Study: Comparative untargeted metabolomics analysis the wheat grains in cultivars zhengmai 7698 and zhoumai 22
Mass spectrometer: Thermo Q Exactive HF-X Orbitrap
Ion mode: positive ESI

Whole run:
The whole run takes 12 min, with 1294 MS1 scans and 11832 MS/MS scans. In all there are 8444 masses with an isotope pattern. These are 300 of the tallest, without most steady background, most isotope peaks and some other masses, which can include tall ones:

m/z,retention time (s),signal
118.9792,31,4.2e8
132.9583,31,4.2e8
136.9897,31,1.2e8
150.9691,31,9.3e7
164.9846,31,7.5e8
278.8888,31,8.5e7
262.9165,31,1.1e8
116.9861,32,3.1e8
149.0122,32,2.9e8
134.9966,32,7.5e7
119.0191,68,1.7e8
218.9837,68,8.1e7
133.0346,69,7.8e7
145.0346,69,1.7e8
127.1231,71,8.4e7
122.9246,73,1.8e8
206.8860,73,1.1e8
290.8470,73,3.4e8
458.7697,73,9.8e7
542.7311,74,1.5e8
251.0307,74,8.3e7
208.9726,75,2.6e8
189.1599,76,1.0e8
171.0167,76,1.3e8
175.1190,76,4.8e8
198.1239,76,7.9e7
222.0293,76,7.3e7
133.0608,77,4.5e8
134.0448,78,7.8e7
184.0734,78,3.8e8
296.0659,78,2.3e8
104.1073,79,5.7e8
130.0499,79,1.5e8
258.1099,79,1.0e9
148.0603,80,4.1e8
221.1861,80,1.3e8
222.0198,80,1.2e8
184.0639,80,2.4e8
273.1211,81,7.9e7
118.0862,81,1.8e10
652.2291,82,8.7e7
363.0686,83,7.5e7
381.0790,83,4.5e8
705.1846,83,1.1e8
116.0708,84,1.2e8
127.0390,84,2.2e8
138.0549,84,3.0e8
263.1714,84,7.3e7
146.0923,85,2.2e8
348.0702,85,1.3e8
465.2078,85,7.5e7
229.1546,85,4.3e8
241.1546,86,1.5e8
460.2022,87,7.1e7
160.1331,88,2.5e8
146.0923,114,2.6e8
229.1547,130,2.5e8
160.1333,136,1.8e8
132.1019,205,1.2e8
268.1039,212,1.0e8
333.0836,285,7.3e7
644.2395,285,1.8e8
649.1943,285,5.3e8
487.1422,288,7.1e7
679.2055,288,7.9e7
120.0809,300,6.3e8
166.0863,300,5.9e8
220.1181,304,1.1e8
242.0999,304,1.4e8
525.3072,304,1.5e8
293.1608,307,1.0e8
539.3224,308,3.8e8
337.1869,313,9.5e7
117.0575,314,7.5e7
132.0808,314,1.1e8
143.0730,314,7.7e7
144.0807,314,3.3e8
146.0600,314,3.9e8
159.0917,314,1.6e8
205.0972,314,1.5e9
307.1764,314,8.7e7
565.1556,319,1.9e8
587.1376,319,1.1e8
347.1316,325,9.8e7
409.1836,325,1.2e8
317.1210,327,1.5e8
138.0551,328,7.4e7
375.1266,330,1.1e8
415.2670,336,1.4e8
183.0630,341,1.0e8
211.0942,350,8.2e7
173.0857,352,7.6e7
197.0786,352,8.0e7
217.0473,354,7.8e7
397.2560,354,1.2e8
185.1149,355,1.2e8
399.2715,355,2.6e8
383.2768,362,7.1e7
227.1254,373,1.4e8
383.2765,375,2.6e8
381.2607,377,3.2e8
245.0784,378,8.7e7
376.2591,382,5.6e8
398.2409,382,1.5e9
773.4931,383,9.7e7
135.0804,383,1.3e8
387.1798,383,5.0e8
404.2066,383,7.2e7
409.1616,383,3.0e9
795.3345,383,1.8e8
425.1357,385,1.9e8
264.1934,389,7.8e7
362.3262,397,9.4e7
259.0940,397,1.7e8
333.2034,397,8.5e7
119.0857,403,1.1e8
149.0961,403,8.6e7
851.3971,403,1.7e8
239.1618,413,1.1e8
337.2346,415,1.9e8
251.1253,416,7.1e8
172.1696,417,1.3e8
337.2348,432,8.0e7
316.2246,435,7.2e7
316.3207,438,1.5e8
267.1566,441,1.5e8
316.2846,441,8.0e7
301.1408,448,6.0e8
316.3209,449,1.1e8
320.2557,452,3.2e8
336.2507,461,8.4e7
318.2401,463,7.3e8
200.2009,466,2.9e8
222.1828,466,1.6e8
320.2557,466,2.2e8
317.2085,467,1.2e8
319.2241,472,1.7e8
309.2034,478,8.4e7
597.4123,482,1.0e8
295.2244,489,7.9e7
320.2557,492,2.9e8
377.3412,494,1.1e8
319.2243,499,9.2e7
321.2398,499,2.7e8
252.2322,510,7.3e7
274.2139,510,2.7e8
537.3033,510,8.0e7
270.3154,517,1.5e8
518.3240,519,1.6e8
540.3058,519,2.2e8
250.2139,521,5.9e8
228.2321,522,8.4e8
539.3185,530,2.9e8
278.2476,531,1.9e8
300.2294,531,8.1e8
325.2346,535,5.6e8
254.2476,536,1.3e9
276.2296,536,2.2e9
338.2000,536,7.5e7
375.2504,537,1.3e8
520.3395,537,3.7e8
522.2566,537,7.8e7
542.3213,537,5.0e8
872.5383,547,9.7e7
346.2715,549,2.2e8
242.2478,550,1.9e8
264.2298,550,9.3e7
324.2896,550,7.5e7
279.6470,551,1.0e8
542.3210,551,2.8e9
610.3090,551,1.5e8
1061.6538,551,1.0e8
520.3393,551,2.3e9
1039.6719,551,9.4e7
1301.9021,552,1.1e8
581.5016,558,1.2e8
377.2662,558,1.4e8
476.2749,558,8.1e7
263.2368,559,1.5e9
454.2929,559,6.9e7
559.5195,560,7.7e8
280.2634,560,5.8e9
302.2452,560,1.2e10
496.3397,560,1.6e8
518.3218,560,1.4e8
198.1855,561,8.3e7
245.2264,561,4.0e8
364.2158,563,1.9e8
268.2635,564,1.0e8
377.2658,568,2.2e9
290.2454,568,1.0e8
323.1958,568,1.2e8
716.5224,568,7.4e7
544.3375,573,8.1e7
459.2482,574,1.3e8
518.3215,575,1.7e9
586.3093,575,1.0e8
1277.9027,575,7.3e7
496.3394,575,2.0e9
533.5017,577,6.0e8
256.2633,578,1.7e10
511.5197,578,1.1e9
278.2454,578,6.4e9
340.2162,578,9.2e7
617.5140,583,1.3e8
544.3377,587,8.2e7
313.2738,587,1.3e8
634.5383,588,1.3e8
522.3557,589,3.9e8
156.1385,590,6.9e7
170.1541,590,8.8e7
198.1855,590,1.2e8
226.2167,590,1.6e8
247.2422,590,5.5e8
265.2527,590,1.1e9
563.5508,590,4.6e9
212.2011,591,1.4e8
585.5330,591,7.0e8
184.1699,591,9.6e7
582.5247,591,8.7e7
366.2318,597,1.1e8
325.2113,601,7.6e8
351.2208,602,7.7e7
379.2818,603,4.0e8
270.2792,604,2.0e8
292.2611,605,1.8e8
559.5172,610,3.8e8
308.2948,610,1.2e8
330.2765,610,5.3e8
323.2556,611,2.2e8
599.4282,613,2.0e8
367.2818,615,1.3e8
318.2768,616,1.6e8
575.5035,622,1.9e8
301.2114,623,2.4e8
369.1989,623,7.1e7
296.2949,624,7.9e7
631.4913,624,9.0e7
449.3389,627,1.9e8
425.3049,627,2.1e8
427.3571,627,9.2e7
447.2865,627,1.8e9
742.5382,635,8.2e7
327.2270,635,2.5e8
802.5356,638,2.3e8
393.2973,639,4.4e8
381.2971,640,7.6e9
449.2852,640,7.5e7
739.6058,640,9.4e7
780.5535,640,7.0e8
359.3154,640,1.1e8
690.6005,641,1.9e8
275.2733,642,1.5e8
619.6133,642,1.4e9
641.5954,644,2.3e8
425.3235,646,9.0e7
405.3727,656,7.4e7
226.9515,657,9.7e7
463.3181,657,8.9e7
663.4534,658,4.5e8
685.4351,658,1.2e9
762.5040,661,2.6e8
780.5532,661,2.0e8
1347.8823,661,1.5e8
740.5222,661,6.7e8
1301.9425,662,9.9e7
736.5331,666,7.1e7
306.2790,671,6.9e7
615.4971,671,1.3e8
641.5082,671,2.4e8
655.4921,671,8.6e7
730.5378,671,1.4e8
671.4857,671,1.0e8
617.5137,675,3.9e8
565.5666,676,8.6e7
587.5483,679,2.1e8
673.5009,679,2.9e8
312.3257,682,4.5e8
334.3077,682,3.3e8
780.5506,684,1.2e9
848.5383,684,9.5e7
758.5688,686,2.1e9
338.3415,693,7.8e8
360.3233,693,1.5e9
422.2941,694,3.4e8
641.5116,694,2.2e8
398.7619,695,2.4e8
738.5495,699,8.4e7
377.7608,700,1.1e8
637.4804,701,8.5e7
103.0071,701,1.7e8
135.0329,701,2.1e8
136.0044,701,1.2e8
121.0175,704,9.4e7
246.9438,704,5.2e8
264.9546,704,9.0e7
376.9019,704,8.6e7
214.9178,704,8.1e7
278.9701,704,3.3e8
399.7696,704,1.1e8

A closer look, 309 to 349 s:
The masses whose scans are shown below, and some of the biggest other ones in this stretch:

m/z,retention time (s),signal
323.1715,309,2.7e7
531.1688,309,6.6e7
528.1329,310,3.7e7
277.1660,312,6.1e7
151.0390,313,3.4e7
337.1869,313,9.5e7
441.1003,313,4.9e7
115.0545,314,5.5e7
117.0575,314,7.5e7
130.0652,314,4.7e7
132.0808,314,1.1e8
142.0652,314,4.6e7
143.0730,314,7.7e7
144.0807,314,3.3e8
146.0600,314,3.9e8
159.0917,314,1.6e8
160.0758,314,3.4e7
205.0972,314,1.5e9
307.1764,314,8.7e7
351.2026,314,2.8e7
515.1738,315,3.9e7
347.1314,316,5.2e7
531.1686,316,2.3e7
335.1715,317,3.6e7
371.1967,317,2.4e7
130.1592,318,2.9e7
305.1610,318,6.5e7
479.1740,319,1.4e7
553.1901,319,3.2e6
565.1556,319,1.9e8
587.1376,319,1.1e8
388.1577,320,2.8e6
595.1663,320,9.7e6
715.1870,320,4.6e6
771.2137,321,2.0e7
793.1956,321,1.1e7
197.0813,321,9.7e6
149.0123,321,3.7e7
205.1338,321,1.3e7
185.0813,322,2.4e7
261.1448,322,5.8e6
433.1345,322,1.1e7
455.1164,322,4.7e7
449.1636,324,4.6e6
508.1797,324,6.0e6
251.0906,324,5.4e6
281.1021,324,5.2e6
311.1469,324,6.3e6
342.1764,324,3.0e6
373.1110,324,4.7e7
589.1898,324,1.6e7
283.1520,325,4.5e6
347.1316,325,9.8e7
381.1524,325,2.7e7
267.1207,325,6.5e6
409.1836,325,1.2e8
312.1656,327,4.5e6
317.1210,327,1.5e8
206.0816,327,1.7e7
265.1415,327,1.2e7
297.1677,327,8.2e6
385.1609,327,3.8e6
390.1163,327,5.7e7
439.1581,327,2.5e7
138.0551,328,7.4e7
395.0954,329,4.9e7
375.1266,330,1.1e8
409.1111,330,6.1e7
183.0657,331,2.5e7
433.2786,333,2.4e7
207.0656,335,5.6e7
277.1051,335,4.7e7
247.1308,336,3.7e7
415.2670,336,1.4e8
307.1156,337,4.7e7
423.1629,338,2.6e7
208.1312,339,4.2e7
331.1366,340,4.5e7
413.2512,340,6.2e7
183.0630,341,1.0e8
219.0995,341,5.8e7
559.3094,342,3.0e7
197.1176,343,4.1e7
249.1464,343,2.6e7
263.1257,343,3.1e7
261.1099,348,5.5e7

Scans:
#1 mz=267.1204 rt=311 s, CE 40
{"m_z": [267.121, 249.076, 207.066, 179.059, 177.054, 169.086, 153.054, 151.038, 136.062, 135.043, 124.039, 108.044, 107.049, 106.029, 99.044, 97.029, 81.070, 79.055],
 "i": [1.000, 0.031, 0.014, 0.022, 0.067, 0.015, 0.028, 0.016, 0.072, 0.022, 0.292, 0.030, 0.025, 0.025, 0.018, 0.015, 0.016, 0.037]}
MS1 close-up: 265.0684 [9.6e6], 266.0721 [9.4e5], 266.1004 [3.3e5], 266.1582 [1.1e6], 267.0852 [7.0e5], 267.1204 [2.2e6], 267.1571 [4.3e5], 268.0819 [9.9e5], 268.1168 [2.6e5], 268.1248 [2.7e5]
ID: By mass alone: 99.044 C5H7O2+, 97.029 C5H5O2+, 81.070 C6H9+, 79.055 C6H7+. No formula scored well. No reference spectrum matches.

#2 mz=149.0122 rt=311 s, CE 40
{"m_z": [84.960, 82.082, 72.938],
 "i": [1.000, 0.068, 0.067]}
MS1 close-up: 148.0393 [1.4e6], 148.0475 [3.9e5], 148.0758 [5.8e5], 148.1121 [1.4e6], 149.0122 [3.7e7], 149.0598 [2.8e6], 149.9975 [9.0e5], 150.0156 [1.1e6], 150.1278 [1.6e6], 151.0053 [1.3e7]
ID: Probably not a sample metabolite as such: calcium adduct ion, CaC3H9O4+. This scan alone may not settle the call. (p = 0.94)

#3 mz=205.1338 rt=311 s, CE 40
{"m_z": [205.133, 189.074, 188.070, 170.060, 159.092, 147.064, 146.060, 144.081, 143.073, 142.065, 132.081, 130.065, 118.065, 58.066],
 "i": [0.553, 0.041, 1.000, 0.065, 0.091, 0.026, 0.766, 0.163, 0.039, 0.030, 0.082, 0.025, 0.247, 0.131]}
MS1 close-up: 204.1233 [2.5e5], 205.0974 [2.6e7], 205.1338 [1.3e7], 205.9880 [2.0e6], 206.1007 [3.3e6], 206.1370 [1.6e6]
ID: Mass differences fit C3H9N to 146.060. Composition C12H17N2O+; not identified further. (p = 1.00) The spectrum may be mixed.

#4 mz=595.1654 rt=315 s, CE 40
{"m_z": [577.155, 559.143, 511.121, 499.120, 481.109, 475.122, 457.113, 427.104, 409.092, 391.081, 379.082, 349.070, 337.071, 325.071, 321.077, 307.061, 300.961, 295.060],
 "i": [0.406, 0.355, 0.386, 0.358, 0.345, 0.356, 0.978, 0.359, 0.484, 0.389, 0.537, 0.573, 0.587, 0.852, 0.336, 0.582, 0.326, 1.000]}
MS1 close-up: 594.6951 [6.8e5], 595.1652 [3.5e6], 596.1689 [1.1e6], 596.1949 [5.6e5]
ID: Composition C27H31O15+; not identified further. (p = 1.00)

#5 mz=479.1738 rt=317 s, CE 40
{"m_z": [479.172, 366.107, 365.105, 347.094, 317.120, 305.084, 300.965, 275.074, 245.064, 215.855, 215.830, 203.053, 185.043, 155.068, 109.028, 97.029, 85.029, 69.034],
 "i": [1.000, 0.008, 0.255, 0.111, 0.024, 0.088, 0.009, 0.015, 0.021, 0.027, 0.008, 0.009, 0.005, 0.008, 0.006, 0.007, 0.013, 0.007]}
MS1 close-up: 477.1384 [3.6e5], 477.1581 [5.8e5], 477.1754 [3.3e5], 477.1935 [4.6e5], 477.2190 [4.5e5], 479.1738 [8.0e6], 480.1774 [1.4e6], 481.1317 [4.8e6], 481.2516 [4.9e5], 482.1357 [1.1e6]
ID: C18H32NaO13+; most likely C18H32O13 as [M+Na]+. No structure assigned. (p = 0.96).
Chance of each structure for C18H32O13 [M+Na]+: CC(C)CC(OC1OC(COC2OC(CO)C(O)C(O)C2O)C(O)C(O)C1O)C(=O)O (in silico), p=0.09; CC1OC(OC2C(O)C(CO)OC(O)C2OC2OC(CO)C(O)C(O)C2O)CCC1O, p=0.04; other, p=0.87

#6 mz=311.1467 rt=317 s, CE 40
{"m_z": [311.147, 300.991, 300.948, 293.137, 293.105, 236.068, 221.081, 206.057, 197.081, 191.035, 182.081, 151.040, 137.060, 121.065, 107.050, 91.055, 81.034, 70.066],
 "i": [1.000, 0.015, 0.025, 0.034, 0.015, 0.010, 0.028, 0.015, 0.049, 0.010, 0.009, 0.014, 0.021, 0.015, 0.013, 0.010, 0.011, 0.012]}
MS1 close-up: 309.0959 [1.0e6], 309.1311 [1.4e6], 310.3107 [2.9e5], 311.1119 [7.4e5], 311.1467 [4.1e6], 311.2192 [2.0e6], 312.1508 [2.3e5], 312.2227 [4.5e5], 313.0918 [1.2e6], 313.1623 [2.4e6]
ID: Mass differences fit H2O to 293.137. By mass alone: 107.050 C7H7O+, 91.055 C7H7+, 81.034 C5H5O+, 70.066 C4H8N+. Often a marker: 91.055 (benzyl or tropylium), 70.066 (proline immonium); isomers are possible. No formula scored well. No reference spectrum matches.

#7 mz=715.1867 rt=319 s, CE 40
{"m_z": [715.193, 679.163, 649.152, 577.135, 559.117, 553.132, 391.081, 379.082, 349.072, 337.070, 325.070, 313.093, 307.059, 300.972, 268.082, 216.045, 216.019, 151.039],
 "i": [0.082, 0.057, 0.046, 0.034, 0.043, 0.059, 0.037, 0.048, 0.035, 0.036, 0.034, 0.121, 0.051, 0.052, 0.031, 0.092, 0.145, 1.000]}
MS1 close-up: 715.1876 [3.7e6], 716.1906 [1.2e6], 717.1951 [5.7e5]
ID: C34H35O17+; most likely C34H34O17 as [M+H]+. No structure assigned. (p = 0.94).
Chance of each structure for C34H34O17 [M+H]+: COc1cc(C(=O)OC2C(c3c(O)c(C4OCC(O)C(O)C4O)c(O)c4c(=O)cc(-c5ccc(O)cc5)oc34)OC(CO)C(O)C2O)ccc1O (in silico), p=0.07; COc1cc(C(=O)OC2C(c3c(O)c(C4OC(CO)C(O)C(O)C4O)c(O)c4c(=O)cc(-c5ccc(O)cc5)oc34)OCC(O)C2O)ccc1O (in silico), p=0.03; other, p=0.90

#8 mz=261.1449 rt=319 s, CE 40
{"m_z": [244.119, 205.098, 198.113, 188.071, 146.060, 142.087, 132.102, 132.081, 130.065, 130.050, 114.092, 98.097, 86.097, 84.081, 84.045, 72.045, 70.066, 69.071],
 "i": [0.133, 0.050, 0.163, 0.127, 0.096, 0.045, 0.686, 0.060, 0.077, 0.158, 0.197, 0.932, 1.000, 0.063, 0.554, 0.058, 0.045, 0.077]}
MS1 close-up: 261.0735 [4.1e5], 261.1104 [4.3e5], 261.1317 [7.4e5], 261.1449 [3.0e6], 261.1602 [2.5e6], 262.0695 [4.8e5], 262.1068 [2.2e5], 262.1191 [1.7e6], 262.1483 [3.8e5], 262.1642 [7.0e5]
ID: [M+H]+ of C11H20N2O5. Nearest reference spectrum gamma-Glutamylleucine, CC(C)CC(NC(=O)CCC(N)C(=O)O)C(=O)O; the fit is partial, so an isomer is as likely.

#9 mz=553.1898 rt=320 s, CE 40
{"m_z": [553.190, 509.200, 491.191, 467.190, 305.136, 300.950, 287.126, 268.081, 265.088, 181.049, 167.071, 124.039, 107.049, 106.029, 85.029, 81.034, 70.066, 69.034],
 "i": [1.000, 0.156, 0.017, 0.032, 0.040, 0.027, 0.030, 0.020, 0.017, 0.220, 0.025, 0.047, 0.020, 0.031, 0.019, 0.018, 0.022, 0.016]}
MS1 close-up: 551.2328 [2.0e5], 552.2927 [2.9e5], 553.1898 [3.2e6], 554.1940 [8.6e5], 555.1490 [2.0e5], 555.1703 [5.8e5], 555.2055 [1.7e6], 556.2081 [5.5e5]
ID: C24H34NaO13+; most likely C24H34O13 as [M+Na]+. No structure assigned. (p = 0.94)

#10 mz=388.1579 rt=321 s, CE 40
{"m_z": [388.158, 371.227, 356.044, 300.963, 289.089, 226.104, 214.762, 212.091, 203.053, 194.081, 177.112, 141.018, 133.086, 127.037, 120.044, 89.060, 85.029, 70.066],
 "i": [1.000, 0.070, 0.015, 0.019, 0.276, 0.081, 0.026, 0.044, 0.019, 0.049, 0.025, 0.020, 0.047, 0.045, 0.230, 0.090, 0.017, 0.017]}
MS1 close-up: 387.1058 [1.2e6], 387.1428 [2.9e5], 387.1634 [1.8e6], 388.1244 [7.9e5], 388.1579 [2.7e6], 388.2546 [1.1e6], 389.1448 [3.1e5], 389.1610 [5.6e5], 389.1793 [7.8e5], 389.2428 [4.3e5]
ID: Composition C15H27NNaO9+; not identified further. This ion alone may not settle the call. (p = 0.94)

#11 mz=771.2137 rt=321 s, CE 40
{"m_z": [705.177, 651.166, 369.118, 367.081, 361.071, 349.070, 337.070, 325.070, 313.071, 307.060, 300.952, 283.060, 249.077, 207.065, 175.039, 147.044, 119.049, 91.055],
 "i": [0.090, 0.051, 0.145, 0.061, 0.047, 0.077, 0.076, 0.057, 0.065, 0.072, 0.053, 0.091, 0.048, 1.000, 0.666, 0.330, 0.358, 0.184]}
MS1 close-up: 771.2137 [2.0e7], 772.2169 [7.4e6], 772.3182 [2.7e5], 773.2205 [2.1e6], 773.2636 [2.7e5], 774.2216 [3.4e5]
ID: Composition C37H39O18+; not identified further. (p = 0.99) Class: Flavonoids.

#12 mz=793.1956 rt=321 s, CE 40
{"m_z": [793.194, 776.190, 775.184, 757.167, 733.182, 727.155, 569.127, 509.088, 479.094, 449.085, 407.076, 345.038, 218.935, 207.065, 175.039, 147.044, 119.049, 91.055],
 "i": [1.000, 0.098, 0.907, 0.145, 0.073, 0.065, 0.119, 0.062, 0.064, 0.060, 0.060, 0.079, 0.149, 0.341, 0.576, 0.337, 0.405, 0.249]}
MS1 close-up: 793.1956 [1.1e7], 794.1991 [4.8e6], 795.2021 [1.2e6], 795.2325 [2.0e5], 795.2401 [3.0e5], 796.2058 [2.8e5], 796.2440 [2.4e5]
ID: Tentatively COc1cc(C=CC(=O)OC2C(c3c(O)c(C4OCC(O)C(O)C4O)c(O)c4c(=O)cc(-c5ccc(O)cc5)oc34)OC(CO)C(O)C2O)cc(OC)c1O or a related isomer (C37H38O18, [M+Na]+). (p = 0.52)

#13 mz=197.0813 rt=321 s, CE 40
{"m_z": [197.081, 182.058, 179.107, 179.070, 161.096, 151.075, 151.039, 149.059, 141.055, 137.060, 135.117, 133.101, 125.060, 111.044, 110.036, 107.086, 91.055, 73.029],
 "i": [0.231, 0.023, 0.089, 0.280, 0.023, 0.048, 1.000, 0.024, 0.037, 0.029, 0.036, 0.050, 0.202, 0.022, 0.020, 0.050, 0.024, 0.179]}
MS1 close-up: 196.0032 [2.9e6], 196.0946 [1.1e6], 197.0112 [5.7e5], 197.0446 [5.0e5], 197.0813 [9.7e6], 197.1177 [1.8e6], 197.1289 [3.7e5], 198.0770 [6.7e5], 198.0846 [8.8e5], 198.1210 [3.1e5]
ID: Composition C10H13O4+; not identified further. (p = 1.00)

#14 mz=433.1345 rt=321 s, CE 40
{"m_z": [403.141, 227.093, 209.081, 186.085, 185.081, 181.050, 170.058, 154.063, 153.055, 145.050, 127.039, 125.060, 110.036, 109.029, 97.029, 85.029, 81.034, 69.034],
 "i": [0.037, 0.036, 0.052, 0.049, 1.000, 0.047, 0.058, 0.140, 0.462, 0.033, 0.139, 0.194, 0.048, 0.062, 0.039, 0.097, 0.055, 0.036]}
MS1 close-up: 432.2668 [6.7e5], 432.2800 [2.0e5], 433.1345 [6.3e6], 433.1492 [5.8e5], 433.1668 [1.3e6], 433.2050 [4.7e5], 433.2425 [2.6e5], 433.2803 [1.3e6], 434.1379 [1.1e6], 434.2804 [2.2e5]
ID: C18H25O12+; most likely C18H24O12 as [M+H]+. No structure assigned. (p = 0.98)

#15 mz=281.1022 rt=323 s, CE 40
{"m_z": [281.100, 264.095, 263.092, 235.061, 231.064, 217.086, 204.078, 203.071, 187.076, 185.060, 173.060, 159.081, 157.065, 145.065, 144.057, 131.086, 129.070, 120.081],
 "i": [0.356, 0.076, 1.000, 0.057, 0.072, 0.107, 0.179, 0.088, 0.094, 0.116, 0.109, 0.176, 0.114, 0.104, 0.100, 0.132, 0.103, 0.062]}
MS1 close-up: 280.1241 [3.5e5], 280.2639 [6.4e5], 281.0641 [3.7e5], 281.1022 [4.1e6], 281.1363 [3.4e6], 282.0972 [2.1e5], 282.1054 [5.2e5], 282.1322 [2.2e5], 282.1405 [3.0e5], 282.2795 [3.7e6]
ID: C14H17O6+; most likely C14H16O6 as [M+H]+. No structure assigned. (p = 0.96)

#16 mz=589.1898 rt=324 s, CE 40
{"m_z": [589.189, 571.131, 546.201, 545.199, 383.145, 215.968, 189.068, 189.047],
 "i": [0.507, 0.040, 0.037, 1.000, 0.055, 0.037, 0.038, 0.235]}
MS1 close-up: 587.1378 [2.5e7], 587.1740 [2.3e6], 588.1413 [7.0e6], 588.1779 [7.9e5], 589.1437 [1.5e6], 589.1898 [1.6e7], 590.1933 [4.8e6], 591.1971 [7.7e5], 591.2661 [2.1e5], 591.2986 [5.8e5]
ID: C27H34NaO13+; most likely C27H34O13 as [M+Na]+. No structure assigned. (p = 0.94)

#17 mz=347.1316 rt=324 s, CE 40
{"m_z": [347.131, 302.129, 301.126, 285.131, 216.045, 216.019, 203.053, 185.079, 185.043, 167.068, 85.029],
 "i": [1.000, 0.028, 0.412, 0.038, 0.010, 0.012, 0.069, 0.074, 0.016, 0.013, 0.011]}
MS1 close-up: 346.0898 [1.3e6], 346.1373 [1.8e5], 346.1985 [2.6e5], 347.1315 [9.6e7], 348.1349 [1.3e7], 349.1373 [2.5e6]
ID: C13H24NaO9+; most likely C13H24O9 as [M+Na]+. No structure assigned. (p = 0.98).
Chance of each structure for C13H24O9 [M+Na]+: O=C(O)C(O)CCCCCOC1OC(CO)C(O)C(O)C1O (in silico), p=0.11; other, p=0.89

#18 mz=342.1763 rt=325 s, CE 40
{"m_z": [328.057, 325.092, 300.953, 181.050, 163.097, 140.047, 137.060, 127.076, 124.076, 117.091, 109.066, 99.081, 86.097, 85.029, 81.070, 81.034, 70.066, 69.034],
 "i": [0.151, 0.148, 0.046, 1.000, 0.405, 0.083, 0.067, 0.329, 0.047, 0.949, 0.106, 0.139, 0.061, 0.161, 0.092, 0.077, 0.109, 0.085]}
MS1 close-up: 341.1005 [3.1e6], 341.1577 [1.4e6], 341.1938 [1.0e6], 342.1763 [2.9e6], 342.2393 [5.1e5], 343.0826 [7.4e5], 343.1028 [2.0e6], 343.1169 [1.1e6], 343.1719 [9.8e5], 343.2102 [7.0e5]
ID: Comes out with scan 17, and the two masses fit one molecule, C13H24O9, as [M+Na]+ there and [M+NH4]+ here. That would make the ion C13H28NO9+.

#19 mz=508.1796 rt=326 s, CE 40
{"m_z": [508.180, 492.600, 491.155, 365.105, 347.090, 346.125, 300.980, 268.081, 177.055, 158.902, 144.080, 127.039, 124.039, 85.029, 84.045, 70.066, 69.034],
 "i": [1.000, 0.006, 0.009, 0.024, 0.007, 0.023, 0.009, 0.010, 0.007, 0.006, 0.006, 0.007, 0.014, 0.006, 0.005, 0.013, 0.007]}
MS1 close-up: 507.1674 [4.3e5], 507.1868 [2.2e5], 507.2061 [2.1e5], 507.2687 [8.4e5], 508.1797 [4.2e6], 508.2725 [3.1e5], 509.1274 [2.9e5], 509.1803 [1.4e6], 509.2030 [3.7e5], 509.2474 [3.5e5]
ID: C22H31NNaO11+; most likely C22H31NO11 as [M+Na]+. No structure assigned. (p = 0.94). Class: Indoles and derivatives.
Chance of each structure for C22H31NO11 [M+Na]+: OCC1OC(OCC2OC(OCCc3c[nH]c4ccccc34)C(O)C(O)C2O)C(O)C(O)C1O (in silico), p=0.15; OCC1OC(OC2C(CO)OC(OCCc3c[nH]c4ccccc34)C(O)C2O)C(O)C(O)C1O (in silico), p=0.03; other, p=0.82

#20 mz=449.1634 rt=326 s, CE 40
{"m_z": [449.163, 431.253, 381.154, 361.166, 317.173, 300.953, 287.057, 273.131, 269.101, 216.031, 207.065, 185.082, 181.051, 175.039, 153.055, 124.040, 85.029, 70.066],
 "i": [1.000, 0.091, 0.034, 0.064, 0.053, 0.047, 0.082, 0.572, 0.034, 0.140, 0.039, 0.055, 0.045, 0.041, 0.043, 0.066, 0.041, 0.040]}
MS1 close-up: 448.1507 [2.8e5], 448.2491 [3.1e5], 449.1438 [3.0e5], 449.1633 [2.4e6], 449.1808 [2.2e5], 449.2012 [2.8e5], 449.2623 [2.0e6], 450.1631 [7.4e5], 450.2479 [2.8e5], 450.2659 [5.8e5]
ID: Mass differences fit C6H8O6 to 273.131. By mass alone: 153.055 C8H9O3+, 124.040 C6H6NO2+, 85.029 C4H5O2+, 70.066 C4H8N+. No formula scored well. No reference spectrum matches. The spectrum may be mixed.

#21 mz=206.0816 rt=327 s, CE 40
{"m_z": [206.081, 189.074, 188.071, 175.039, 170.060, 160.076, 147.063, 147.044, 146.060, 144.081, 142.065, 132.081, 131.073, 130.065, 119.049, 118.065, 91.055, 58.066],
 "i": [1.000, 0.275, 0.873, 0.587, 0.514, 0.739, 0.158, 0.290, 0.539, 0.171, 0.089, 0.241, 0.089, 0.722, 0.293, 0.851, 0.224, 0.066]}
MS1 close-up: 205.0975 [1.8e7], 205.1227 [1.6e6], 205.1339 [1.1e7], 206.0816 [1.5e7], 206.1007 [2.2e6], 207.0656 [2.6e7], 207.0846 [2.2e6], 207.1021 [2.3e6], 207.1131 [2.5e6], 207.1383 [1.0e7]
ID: C11H11NO3, [M+H]+: Indolelactic acid or an isomer (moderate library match). O=C(O)C(O)Cc1c[nH]c2ccccc12

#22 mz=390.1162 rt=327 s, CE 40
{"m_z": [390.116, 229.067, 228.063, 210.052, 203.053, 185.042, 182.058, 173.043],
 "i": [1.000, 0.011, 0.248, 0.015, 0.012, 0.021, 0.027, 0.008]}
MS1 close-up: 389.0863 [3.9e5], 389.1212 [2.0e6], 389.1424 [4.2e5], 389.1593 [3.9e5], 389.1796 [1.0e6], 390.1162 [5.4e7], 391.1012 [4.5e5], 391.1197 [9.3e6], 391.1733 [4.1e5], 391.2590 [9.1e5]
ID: C17H21NNaO8+; most likely C17H21NO8 as [M+Na]+. No structure assigned. (p = 0.99). Class: Indoles and derivatives.
Chance of each structure for C17H21NO8 [M+Na]+: O=C(O)C(Cc1c[nH]c2ccccc12)OC1OC(CO)C(O)C(O)C1O (in silico), p=0.17; other, p=0.83

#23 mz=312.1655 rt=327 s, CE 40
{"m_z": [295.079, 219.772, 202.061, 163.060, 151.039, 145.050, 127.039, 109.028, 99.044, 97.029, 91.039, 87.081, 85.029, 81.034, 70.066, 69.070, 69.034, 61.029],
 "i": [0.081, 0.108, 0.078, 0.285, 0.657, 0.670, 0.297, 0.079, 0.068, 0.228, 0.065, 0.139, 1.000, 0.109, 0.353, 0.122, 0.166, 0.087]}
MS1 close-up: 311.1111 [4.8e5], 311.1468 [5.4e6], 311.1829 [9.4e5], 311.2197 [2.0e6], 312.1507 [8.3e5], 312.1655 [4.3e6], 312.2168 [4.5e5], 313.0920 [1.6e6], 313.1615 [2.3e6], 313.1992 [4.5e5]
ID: Composition C12H26NO8+; not identified further. (p = 0.97)

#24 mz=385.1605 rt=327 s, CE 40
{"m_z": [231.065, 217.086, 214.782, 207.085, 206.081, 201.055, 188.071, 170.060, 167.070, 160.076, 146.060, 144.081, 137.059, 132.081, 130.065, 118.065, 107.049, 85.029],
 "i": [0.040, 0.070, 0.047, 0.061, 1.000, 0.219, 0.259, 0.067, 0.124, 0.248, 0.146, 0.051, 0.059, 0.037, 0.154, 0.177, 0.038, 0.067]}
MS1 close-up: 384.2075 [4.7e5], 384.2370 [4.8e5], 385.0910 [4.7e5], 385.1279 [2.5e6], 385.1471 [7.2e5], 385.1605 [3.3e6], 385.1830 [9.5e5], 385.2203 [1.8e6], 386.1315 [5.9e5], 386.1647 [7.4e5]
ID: Elutes with scan 22, and together they fit one molecule, C17H21NO8, as [M+Na]+ there and [M+NH4]+ here. That would make the ion C17H25N2O8+.
Chance of each structure for C17H21NO8 [M+NH4]+: O=C(O)C(Cc1c[nH]c2ccccc12)OC1OC(CO)C(O)C(O)C1O (in silico), p=0.12; other, p=0.88

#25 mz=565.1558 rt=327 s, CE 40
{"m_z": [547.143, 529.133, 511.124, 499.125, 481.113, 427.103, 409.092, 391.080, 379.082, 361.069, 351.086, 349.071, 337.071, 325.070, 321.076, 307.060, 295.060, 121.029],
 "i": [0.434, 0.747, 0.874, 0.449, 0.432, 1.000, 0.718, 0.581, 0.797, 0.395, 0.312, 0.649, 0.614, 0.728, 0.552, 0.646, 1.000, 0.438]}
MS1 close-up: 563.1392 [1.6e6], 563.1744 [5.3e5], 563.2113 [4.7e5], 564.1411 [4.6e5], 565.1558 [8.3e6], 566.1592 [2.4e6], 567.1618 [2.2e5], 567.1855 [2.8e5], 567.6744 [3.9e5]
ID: Putatively Isoschaftoside (C26H28O14, [M+H]+): O=c1cc(-c2ccc(O)cc2)oc2c(C3OC(CO)C(O)C(O)C3O)c(O)c(C3OCC(O)C(O)C3O)c(O)c12 The isomer Schaftoside (O=c1cc(-c2ccc(O)cc2)oc2c(C3OCC(O)C(O)C3O)c(O)c(C3OC(CO)C(O)C(O)C3O)c(O)c12) fits about as well.

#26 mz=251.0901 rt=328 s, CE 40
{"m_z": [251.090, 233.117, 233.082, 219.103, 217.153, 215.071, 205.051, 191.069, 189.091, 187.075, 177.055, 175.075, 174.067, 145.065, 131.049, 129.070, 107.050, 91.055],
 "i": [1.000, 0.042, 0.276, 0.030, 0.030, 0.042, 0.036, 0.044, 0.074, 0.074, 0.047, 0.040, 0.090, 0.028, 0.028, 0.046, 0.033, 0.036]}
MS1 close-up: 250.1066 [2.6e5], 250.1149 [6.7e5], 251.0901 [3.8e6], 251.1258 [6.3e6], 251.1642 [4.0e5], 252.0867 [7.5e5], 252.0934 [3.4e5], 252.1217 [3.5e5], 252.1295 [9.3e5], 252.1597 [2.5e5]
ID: C13H15O5+; most likely C13H14O5 as [M+H]+. No structure assigned. (p = 0.90).
Chance of each structure for C13H14O5 [M+H]+: Citrinin, CC1=C2C(=COC(C)C2C)C(=O)C(C(=O)O)=C1O, p=0.35; other, p=0.65

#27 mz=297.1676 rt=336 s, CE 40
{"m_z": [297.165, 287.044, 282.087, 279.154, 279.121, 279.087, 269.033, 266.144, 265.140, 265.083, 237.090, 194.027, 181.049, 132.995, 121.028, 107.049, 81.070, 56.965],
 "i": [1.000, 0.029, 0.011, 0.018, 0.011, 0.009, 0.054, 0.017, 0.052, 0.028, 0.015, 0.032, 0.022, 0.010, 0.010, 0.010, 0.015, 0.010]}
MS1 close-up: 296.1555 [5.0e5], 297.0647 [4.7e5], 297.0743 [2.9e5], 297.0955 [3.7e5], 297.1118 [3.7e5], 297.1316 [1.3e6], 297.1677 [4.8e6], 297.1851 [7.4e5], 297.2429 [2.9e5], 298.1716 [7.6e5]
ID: By mass alone: 81.070 C6H9+. No formula scored well. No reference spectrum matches.

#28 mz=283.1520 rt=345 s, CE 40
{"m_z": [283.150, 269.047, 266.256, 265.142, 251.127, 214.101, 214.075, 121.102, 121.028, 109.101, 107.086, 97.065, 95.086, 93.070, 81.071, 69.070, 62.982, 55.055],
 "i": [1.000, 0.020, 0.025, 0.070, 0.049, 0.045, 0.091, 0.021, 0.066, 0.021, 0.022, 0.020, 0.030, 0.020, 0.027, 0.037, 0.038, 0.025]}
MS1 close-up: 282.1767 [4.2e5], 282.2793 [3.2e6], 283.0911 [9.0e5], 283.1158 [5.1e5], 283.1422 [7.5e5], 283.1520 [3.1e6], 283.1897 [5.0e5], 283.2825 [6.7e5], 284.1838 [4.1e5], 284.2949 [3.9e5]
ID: Mass differences fit H2O to 265.142, CH4O to 251.127. By mass alone: 107.086 C8H11+, 95.086 C7H11+, 81.071 C6H9+, 69.070 C5H9+, 55.055 C4H7+. No formula scored well. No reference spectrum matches. The spectrum may be mixed.

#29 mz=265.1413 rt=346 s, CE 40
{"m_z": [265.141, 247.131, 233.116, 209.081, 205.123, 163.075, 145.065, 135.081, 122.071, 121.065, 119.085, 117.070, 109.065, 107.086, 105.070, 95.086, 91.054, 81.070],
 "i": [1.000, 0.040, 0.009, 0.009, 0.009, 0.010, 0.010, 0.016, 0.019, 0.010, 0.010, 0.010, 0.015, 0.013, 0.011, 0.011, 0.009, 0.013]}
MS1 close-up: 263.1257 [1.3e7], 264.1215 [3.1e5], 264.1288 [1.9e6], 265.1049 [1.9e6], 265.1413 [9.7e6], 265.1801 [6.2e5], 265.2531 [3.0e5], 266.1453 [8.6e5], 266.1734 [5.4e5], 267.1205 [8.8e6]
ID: C13H22NaO4+; most likely C13H22O4 as [M+Na]+. No structure assigned. (p = 0.94)

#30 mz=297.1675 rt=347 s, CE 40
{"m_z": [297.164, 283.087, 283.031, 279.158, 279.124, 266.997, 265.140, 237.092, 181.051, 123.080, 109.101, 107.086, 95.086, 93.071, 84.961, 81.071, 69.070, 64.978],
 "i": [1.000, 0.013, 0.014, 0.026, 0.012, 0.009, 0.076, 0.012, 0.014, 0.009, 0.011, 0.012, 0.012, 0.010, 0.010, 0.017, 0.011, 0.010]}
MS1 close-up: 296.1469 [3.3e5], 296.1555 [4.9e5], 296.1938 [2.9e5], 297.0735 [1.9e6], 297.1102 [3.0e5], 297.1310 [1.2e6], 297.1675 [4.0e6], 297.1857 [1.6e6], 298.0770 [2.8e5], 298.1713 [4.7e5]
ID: Mass differences fit H2O to 279.158. By mass alone: 109.101 C8H13+, 107.086 C8H11+, 95.086 C7H11+, 81.071 C6H9+, 69.070 C5H9+. Ranked ion formulas (unconfirmed): C12H29N2O2S2+ 0.29. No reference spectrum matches. The spectrum may be mixed.

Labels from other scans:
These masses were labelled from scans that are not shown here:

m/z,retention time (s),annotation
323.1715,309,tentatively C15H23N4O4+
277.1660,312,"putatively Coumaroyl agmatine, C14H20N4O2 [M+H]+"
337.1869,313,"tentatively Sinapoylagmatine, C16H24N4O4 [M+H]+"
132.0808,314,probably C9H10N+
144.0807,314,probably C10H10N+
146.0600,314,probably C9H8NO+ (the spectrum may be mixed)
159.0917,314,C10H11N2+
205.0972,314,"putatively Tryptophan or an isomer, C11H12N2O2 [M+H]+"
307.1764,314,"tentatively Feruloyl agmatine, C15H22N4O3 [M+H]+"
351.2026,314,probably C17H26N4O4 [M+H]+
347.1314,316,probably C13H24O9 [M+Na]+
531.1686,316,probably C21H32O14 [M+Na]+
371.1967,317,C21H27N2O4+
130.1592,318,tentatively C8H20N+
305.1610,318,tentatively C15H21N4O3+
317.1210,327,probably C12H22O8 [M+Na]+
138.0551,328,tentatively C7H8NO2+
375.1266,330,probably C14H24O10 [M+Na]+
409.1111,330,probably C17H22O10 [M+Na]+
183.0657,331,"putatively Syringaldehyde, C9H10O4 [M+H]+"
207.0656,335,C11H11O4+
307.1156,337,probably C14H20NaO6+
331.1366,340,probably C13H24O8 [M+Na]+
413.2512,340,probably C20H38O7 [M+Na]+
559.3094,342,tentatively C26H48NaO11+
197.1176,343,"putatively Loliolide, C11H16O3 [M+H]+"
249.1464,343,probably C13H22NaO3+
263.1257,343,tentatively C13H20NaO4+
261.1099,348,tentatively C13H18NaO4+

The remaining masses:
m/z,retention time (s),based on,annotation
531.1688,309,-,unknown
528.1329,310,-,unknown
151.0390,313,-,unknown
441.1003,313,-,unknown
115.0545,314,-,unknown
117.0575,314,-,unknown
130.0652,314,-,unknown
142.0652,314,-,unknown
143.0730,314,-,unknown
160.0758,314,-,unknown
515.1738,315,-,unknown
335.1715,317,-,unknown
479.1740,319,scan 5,probably C18H32O13 [M+Na]+
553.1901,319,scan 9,probably C24H34O13 [M+Na]+
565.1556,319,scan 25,"putatively Isoschaftoside or an isomer, C26H28O14 [M+H]+"
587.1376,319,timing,probably [M+Na]+ of the molecule that gives 565.1556 (putatively Isoschaftoside or an isomer)
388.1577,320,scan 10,probably C15H27NNaO9+
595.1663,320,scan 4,C27H31O15+
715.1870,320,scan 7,probably C34H34O17 [M+H]+
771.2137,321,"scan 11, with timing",probably [M+H]+ of the molecule that gives 793.1956 (C37H38O18)
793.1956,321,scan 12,"tentatively COc1cc(C=CC(=O)OC2C(c3c(O)c(C4OCC(O)C(O)C4O)c(O)c4c(=O)cc(-c5ccc(O)cc5)oc34)OC(CO)C(O)C2O)cc(OC)c1O or an isomer, C37H38O18 [M+Na]+"
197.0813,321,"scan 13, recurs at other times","C10H13O4+ (perhaps background, or a peak's tail)"
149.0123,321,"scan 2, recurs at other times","probably a calcium adduct ion (perhaps background, or a peak's tail)"
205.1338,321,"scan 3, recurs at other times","C12H17N2O+ (the spectrum may be mixed) (perhaps background, or a peak's tail)"
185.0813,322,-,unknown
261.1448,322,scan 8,"tentatively gamma-Glutamylleucine or an isomer, C11H20N2O5 [M+H]+"
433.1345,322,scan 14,probably C18H24O12 [M+H]+
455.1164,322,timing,probably [M+Na]+ of the molecule that gives 433.1345 (C18H24O12)
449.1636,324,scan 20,unknown
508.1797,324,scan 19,probably C22H31NO11 [M+Na]+
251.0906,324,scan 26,probably C13H14O5 [M+H]+
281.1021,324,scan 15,probably C14H16O6 [M+H]+
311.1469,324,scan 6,unknown
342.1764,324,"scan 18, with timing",probably [M+NH4]+ of the molecule that gives 347.1316 (C13H24O9)
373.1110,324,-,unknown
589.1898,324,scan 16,probably C27H34O13 [M+Na]+
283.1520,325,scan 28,unknown
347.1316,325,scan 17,probably C13H24O9 [M+Na]+
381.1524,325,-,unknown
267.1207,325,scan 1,unknown
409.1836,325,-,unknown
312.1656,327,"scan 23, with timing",probably [M+NH4]+ of the molecule that gives 317.1210 (C12H22O8)
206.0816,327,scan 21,"tentatively Indolelactic acid or an isomer, C11H11NO3 [M+H]+"
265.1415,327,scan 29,probably C13H22O4 [M+Na]+
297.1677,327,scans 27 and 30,unknown
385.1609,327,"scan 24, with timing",probably [M+NH4]+ of the molecule that gives 390.1163 (C17H21NO8)
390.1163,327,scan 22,probably C17H21NO8 [M+Na]+
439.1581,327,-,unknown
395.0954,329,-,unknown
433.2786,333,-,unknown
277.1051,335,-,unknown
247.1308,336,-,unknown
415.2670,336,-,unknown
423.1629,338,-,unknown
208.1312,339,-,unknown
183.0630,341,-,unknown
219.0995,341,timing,probably [M+Na]+ of the molecule that gives 197.1176 (putatively Loliolide)

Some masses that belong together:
- At 319 s, 2 masses probably come from one molecule, putatively Isoschaftoside or an isomer (C26H28O14): 565.1556 [M+H]+ and 587.1376 [M+Na]+.
- At 321 s, 2 masses probably come from one molecule, tentatively COc1cc(C=CC(=O)OC2C(c3c(O)c(C4OCC(O)C(O)C4O)c(O)c4c(=O)cc(-c5ccc(O)cc5)oc34)OC(CO)C(O)C2O)cc(OC)c1O or an isomer (C37H38O18): 793.1956 [M+Na]+ and 771.2137 [M+H]+.
- At 322 s, 2 masses probably come from one molecule, C18H24O12: 433.1345 [M+H]+ and 455.1164 [M+Na]+.
- At 325 s, 2 masses probably come from one molecule, C13H24O9: 347.1316 [M+Na]+ and 342.1764 [M+NH4]+.
- At 327 s, 2 masses probably come from one molecule, C12H22O8: 317.1210 [M+Na]+ and 312.1656 [M+NH4]+.
- At 327 s, 2 masses probably come from one molecule, C17H21NO8: 390.1163 [M+Na]+ and 385.1609 [M+NH4]+.
- At 343 s, 2 masses probably come from one molecule, putatively Loliolide (C11H16O3): 197.1176 [M+H]+ and 219.0995 [M+Na]+.